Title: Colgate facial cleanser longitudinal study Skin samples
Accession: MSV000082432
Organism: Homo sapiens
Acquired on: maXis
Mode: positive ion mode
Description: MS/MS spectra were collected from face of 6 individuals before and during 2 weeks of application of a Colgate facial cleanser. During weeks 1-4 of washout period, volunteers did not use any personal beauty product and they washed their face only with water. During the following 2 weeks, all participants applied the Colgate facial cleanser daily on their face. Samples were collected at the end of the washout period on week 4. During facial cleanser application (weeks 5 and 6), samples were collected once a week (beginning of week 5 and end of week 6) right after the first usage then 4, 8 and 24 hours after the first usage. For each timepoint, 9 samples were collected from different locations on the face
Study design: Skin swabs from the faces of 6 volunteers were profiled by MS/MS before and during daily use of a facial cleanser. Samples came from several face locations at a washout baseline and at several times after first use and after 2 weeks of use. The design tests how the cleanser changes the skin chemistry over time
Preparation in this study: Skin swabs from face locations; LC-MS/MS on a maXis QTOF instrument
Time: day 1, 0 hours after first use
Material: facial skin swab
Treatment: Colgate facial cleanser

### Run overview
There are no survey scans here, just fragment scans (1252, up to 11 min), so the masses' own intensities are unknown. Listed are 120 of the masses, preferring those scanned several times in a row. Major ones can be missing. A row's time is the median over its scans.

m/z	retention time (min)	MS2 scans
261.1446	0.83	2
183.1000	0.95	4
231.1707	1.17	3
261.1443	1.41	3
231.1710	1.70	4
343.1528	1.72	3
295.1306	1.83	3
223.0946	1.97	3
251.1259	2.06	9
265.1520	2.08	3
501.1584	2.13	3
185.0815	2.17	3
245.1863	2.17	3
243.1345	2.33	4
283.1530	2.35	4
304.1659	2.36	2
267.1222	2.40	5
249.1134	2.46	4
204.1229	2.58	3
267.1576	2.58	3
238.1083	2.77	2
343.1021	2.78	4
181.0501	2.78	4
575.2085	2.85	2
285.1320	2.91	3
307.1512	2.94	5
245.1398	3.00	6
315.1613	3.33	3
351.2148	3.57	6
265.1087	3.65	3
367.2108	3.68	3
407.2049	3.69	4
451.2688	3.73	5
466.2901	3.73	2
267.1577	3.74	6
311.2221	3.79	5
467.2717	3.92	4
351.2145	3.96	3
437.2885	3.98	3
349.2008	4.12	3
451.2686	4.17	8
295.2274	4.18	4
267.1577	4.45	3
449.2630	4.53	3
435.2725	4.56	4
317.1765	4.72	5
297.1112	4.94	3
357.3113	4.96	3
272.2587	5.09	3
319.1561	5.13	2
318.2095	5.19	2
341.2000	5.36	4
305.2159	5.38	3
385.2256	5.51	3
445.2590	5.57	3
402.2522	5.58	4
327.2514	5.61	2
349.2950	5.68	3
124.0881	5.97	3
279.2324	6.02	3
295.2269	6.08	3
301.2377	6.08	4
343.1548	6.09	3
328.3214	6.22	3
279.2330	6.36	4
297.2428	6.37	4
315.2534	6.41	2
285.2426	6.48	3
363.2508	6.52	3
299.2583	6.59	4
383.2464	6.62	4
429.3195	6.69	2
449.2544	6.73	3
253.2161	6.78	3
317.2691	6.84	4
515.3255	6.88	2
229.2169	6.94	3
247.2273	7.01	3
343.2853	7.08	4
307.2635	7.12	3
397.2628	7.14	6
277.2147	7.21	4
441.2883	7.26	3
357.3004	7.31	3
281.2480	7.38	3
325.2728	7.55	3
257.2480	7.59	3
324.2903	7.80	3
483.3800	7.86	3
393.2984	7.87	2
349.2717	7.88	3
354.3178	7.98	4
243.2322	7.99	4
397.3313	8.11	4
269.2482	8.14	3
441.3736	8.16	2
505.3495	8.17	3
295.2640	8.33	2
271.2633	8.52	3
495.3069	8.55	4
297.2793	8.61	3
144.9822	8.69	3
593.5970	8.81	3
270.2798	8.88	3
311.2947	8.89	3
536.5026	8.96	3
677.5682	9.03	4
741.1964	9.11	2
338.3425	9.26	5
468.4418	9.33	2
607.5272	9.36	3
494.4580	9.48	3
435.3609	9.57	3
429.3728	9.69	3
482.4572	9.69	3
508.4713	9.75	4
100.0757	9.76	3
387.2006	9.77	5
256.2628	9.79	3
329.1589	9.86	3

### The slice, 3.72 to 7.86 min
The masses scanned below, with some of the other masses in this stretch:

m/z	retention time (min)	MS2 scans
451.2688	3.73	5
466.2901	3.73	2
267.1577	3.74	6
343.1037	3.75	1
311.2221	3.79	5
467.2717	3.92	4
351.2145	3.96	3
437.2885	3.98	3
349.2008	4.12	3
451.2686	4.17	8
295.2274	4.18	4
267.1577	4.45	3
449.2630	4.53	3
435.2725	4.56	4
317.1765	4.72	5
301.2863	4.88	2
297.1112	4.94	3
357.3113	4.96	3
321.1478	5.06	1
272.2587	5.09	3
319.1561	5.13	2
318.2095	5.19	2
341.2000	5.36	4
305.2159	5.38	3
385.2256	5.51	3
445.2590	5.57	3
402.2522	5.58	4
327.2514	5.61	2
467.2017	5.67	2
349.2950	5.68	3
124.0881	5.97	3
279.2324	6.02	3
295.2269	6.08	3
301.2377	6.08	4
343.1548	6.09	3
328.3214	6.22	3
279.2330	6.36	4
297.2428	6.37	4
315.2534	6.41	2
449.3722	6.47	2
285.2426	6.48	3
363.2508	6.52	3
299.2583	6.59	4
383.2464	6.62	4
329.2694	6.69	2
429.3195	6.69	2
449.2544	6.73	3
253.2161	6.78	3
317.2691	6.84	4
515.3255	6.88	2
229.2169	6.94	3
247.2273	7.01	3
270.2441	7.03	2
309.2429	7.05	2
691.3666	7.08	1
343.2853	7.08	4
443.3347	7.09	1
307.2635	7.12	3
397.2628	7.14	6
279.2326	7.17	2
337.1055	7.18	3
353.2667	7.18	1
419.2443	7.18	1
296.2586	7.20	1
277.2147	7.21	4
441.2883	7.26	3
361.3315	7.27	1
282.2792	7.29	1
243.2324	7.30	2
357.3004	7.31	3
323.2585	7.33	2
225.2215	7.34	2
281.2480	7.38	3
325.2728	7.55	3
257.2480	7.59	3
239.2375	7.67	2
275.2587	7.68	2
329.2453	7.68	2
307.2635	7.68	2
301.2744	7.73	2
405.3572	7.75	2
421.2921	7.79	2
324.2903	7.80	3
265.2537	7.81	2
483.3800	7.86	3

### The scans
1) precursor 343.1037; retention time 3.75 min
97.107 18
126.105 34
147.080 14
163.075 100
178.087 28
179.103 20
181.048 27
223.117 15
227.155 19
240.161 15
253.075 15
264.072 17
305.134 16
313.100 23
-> Ranked ion formulas (unconfirmed): C16H15N4O5+ 0.13; C14H20N2O6P+ 0.09. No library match.

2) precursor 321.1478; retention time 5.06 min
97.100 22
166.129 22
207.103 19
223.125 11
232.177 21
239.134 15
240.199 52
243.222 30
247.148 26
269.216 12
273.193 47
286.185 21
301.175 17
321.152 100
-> Neutral losses: C2H2O3 to 247.148. By mass alone: 97.100 C7H13+. No formula scored well. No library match.

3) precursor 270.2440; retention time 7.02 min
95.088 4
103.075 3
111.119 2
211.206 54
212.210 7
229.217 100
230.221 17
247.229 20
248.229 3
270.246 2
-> Best ion formula, uncertain: C16H32NO2+. Confidence 0.84.
Fragment ions: 211.206 = C14H27O+ (loss of C2H5NO); 229.217 = C14H29O2+ (loss of C2H3N)

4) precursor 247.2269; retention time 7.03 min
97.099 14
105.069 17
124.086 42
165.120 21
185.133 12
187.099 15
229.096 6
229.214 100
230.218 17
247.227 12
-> Best ion formula, uncertain: C14H31O3+. This scan alone may not settle the call.

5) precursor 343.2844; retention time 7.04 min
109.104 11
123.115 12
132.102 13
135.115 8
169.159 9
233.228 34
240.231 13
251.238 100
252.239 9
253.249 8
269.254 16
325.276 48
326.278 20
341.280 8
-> Probably MG 17:1, C20H38O4, as [M+H]+.

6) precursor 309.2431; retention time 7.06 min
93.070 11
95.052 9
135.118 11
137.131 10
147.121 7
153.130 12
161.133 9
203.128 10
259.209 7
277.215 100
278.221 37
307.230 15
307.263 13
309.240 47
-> Best ion formula, uncertain: C19H33O3+. Confidence 0.78.
Fragment ions: 93.070 = C7H9+; 135.118 = C10H15+; 161.133 = C12H17+; 277.215 = C18H29O2+ (loss of CH4O); 309.240 = precursor

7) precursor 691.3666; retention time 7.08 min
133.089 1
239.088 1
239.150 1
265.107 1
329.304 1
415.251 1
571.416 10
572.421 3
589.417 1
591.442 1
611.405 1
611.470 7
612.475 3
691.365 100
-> Best ion formula, uncertain: C35H56NaO12+. This scan alone may not settle the call.

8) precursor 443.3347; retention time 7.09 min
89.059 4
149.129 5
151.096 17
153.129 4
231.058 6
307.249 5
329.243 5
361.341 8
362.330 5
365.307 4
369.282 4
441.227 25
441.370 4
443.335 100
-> Composition C23H48NaO6+; not identified further. This ion alone may not settle the call.

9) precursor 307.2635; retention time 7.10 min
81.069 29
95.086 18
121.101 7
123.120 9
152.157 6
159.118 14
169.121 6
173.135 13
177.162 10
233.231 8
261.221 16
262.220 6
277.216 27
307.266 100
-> Neutral losses: C2H6O to 261.221. Ranked ion formulas (unconfirmed): C20H35O2+ 0.78. The first would be C20H34O2 as [M+H]+. Under C20H35O2+: peaks explained: 277.216 C18H29O2+, 261.221 C18H29O+, 177.162 C13H21+, 169.121 C10H17O2+, 121.101 C9H13+, 95.086 C7H11+, 81.069 C6H9+. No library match.

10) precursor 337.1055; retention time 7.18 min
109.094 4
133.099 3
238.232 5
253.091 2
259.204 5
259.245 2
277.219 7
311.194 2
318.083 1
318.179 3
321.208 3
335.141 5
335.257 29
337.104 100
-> Composition C18H18NaO5+; not identified further. This ion alone may not settle the call.

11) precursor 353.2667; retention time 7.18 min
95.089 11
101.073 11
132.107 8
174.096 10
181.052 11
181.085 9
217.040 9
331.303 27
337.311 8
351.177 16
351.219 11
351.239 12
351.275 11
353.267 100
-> Composition C19H38NaO4+; not identified further. This ion alone may not settle the call. Much of the strong signal is not assigned to this ion.

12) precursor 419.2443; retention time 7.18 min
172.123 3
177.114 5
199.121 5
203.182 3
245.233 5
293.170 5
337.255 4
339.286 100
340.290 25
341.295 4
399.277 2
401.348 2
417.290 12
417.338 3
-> Best ion formula, uncertain: C19H40NaO6S+. This scan alone may not settle the call. Confidence 0.72.
Fragment ions: 339.286 = C19H40NaO3+ (loss of SO3)
Ranked candidates for C19H40O6S [M+Na]+: 1,3-bis(6-methylheptoxy)propan-2-yl hydrogen sulfate, CC(C)CCCCCOCC(COCCCCCC(C)C)OS(=O)(=O)O: 4%; 1,3-bis(2-ethylhexoxy)propan-2-yl hydrogen sulfate, CCCCC(CC)COCC(COCC(CC)CCCC)OS(=O)(=O)O: 3%; 2,3-bis(2-ethylhexoxy)propyl hydrogen sulfate, CCCCC(CC)COCC(COS(=O)(=O)O)OCC(CC)CCCC: 3%; none of these: 90%

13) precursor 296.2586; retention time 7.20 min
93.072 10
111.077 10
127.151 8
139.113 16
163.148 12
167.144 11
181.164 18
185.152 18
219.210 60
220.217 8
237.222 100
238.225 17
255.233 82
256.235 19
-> Best ion formula, uncertain: C18H34NO2+. This scan alone may not settle the call. Confidence 0.82.
Fragment ions: 139.113 = C9H15O+; 163.148 = C12H19+; 167.144 = C11H19O+; 185.152 = C11H21O2+; 219.210 = C16H27+ (loss of C2H7NO2); 237.222 = C16H29O+ (loss of C2H5NO); 255.233 = C16H31O2+ (loss of C2H3N)

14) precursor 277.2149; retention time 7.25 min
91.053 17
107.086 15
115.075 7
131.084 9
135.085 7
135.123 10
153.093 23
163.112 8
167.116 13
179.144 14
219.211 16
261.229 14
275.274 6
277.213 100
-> By mass alone: 107.086 C8H11+. No formula scored well. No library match.

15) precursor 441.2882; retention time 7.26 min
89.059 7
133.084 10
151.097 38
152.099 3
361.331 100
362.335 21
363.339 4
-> Likely formula C21H44O7S ([M+H]+, ion C21H45O7S+). This scan alone may not settle the call. Confidence 0.70.
Fragment ions: 89.059 = C4H9O2+; 151.097 = C6H15O4+; 361.331 = C21H45O4+ (loss of SO3)
Ranked candidates for C21H44O7S [M+H]+: 2-[2-(2-pentadecoxyethoxy)ethoxy]ethyl hydrogen sulfate, CCCCCCCCCCCCCCCOCCOCCOCCOS(=O)(=O)O: 27%; CCCCCCC(CCCC)COCCOCCOCCOCCCS(=O)(=O)O: 9%; none of these: 64%

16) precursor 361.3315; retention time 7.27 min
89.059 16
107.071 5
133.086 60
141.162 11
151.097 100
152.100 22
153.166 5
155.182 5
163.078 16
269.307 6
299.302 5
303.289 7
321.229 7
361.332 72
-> Tentatively 2-[2-(2-pentadecoxyethoxy)ethoxy]ethanol, CCCCCCCCCCCCCCCOCCOCCOCCO or a related isomer (C21H44O4, [M+H]+). This scan alone may not settle the call. Confidence 0.64.
Fragment ions: 107.071 = C4H11O3+; 151.097 = C6H15O4+; 303.289 = C18H39O3+ (loss of C3H6O); 361.332 = precursor

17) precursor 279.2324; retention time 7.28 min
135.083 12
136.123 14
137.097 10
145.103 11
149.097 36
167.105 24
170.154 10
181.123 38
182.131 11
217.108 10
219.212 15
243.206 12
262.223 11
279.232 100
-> Best ion formula, uncertain: C18H31O2+.

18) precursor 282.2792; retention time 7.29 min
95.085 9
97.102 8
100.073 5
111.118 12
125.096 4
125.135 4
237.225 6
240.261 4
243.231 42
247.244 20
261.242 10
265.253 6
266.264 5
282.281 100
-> Best ion formula, uncertain: C18H36NO+.

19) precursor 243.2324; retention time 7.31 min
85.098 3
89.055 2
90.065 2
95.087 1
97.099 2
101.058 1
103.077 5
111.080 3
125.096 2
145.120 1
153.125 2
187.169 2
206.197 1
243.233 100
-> Likely formula C15H30O2 ([M+H]+, ion C15H31O2+).

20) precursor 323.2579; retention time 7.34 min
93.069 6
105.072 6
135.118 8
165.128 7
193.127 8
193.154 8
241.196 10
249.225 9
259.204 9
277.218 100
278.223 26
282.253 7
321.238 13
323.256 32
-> Likely formula C20H34O3 ([M+H]+, ion C20H35O3+). Confidence 0.84.
Fragment ions: 93.069 = C7H9+; 135.118 = C10H15+; 165.128 = C11H17O+; 241.196 = C18H25+; 259.204 = C18H27O+; 277.218 = C18H29O2+ (loss of C2H6O); 323.256 = precursor

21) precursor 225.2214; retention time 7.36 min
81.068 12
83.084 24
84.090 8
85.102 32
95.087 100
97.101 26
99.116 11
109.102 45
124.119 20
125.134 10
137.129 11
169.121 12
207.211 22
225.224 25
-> Composition C15H29O+; not identified further. This scan alone may not settle the call. Confidence 0.98.
Fragment ions: 85.102 = C6H13+; 95.087 = C7H11+; 97.101 = C7H13+; 99.116 = C7H15+; 109.102 = C8H13+; 207.211 = C15H27+ (loss of H2O)

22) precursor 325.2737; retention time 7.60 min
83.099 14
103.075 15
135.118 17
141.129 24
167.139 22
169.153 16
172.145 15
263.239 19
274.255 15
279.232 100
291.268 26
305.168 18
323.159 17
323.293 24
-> Best ion formula, uncertain: C20H37O3+.

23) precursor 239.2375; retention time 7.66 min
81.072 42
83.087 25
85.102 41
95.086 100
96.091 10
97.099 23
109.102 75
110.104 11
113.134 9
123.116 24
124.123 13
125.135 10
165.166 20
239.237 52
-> Likely formula C16H32O2 ([M+H-H2O]+, ion C16H31O+). Confidence 0.85. Class: Fatty Acyls. This scan alone may not settle the call.
Fragment ions: 85.102 = C6H13+; 95.086 = C7H11+; 109.102 = C8H13+; 113.134 = C8H17+; 123.116 = C9H15+; 239.237 = precursor
Ranked candidates for C16H32O2 [M+H-H2O]+: Palmitic acid, CCCCCCCCCCCCCCCC(=O)O: 42%; 2,3-dimethyltetradecanoic acid, CCCCCCCCCCCC(C)C(C)C(=O)O: 3%; none of these: 55%

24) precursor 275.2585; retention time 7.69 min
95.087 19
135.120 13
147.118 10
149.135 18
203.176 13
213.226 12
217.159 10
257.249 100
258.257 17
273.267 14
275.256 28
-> Best ion formula, uncertain: C16H35O3+. This scan alone may not settle the call. Confidence 0.69.
Fragment ions: 95.087 = C7H11+; 257.249 = C16H33O2+ (loss of H2O); 275.256 = precursor

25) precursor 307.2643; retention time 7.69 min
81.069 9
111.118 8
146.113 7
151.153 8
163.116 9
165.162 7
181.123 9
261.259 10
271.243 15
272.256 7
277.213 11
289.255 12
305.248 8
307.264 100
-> Best ion formula, uncertain: C20H35O2+.

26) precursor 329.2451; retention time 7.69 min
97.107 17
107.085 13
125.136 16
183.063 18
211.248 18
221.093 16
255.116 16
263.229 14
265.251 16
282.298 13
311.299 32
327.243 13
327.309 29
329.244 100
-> Composition C20H34NaO2+; not identified further. This ion alone may not settle the call. Much of the strong signal is not assigned to this ion.

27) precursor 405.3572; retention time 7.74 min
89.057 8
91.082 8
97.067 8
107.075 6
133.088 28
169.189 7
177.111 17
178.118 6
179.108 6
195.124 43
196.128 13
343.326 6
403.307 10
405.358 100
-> Likely formula C23H48O5 ([M+H]+, ion C23H49O5+).

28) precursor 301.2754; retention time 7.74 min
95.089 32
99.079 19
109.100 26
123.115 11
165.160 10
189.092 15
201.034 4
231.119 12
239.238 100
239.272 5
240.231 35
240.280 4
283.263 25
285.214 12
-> Best ion formula, uncertain: C18H37O3+. This scan alone may not settle the call. Confidence 0.83.
Fragment ions: 99.079 = C6H11O+; 239.238 = C16H31O+ (loss of C2H6O2); 239.272 = C17H35+ (loss of CH2O3); 283.263 = C18H35O2+ (loss of H2O)
Ranked candidates for C18H36O3 [M+H]+: 2-hydroxyoctadecanoate, CCCCCCCCCCCCCCCCC(O)C(=O)O: 7%; 4-[2-(2-hydroxyethoxy)ethyl]-2,2-dimethyldodecan-3-one, CCCCCCCCC(CCOCCO)C(=O)C(C)(C)C: 3%; none of these: 90%

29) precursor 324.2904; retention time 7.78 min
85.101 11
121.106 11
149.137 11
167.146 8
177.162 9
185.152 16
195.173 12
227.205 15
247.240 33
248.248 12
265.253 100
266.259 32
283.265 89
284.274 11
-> Best ion formula, uncertain: C20H38NO2+. Confidence 0.64.
Fragment ions: 85.101 = C6H13+; 177.162 = C13H21+; 185.152 = C11H21O2+; 195.173 = C13H23O+; 247.240 = C18H31+ (loss of C2H7NO2); 265.253 = C18H33O+ (loss of C2H5NO); 283.265 = C18H35O2+ (loss of C2H3N)

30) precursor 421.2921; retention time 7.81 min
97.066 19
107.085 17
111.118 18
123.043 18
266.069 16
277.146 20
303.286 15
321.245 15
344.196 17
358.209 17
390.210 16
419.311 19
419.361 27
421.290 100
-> Best ion formula, uncertain: C23H42NaO5+. This ion alone may not settle the call.

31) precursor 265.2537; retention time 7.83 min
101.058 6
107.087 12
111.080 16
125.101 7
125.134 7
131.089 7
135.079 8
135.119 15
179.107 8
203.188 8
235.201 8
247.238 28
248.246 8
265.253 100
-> Composition C18H33O+; not identified further. This scan alone may not settle the call.

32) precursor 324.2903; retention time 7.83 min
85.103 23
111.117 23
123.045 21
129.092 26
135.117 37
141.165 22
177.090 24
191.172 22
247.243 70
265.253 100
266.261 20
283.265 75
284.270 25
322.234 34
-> Best ion formula, uncertain: C20H38NO2+.

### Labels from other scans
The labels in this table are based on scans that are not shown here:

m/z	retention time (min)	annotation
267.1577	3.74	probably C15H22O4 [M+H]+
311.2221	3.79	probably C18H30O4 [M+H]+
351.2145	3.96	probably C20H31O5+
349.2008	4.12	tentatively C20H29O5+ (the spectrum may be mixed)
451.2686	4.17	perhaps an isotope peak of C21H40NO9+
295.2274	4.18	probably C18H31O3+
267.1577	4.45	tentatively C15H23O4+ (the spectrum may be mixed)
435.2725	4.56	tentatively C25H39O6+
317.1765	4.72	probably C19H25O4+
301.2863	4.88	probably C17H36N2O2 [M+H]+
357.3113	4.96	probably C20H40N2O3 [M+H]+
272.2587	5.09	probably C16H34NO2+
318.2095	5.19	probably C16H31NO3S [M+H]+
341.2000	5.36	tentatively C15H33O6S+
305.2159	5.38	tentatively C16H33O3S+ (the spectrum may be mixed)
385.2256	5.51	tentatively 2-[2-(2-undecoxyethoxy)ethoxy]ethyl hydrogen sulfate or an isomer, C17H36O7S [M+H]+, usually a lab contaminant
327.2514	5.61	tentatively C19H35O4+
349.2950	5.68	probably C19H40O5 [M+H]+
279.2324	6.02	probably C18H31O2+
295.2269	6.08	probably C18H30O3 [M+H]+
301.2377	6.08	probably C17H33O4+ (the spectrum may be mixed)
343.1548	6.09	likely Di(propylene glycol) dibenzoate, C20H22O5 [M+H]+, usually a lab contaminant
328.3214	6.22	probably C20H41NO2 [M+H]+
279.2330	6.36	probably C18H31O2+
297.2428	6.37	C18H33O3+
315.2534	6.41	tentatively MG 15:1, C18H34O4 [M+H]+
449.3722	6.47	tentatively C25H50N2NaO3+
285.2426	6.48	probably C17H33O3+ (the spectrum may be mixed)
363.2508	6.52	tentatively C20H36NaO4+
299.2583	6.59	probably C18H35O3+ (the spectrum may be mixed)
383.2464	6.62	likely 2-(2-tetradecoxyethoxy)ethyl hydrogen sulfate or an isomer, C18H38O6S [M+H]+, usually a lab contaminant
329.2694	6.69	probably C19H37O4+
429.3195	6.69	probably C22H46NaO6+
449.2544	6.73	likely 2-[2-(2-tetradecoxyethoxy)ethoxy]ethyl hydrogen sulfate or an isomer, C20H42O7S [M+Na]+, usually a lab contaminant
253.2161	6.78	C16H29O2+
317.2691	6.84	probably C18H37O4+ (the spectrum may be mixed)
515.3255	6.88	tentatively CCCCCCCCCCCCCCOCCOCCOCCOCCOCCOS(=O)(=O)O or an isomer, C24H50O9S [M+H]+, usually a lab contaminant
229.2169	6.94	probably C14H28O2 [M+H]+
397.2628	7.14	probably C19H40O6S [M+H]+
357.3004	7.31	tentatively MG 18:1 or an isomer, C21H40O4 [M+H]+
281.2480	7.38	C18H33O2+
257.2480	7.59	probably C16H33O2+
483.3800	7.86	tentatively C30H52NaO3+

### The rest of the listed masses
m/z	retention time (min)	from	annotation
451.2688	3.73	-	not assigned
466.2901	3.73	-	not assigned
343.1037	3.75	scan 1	not assigned
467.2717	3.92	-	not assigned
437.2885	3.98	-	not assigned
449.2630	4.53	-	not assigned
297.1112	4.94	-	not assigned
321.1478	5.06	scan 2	not assigned
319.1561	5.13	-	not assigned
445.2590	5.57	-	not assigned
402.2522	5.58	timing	probably [M+NH4]+ of the molecule that gives 385.2256 (C17H36O7S), usually a lab contaminant
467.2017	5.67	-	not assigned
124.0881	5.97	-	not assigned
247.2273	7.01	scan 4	tentatively C14H31O3+
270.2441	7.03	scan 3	tentatively C16H32NO2+
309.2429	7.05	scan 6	tentatively C19H33O3+
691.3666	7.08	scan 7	tentatively C35H56NaO12+
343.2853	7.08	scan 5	likely MG 17:1, C20H38O4 [M+H]+
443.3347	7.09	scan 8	probably C23H48NaO6+
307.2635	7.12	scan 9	not assigned
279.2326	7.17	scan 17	tentatively C18H31O2+
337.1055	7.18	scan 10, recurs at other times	probably C18H18NaO5+ (perhaps background, or a peak's tail)
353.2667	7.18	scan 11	probably C19H38NaO4+ (the spectrum may be mixed)
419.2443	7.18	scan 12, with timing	probably [M+Na]+ of the molecule that gives 397.2628 (C19H40O6S)
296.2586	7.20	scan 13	tentatively C18H34NO2+
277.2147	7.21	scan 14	not assigned
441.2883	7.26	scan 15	probably C21H44O7S [M+H]+
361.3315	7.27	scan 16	tentatively 2-[2-(2-pentadecoxyethoxy)ethoxy]ethanol or an isomer, C21H44O4 [M+H]+, usually a lab contaminant
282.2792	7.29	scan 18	tentatively C18H36NO+
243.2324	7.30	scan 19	probably C15H30O2 [M+H]+
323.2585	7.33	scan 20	probably C20H34O3 [M+H]+
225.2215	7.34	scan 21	probably C15H29O+
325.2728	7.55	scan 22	tentatively C20H37O3+
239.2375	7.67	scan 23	probably C16H32O2 [M+H-H2O]+
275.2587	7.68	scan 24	tentatively C16H35O3+
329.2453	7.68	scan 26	probably C20H34NaO2+ (the spectrum may be mixed)
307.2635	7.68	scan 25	tentatively C20H35O2+
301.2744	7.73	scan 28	tentatively C18H37O3+
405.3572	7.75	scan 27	probably C23H48O5 [M+H]+
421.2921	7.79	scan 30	tentatively C23H42NaO5+
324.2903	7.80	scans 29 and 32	tentatively C20H38NO2+
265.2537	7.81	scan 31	probably C18H33O+

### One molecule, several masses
- At 5.51 min, 2 masses probably come from one molecule, tentatively 2-[2-(2-undecoxyethoxy)ethoxy]ethyl hydrogen sulfate or an isomer (C17H36O7S), usually a lab contaminant: 385.2256 [M+H]+ and 402.2522 [M+NH4]+.
- At 7.14 min, 2 masses probably come from one molecule, C19H40O6S: 397.2628 [M+H]+ and 419.2443 [M+Na]+.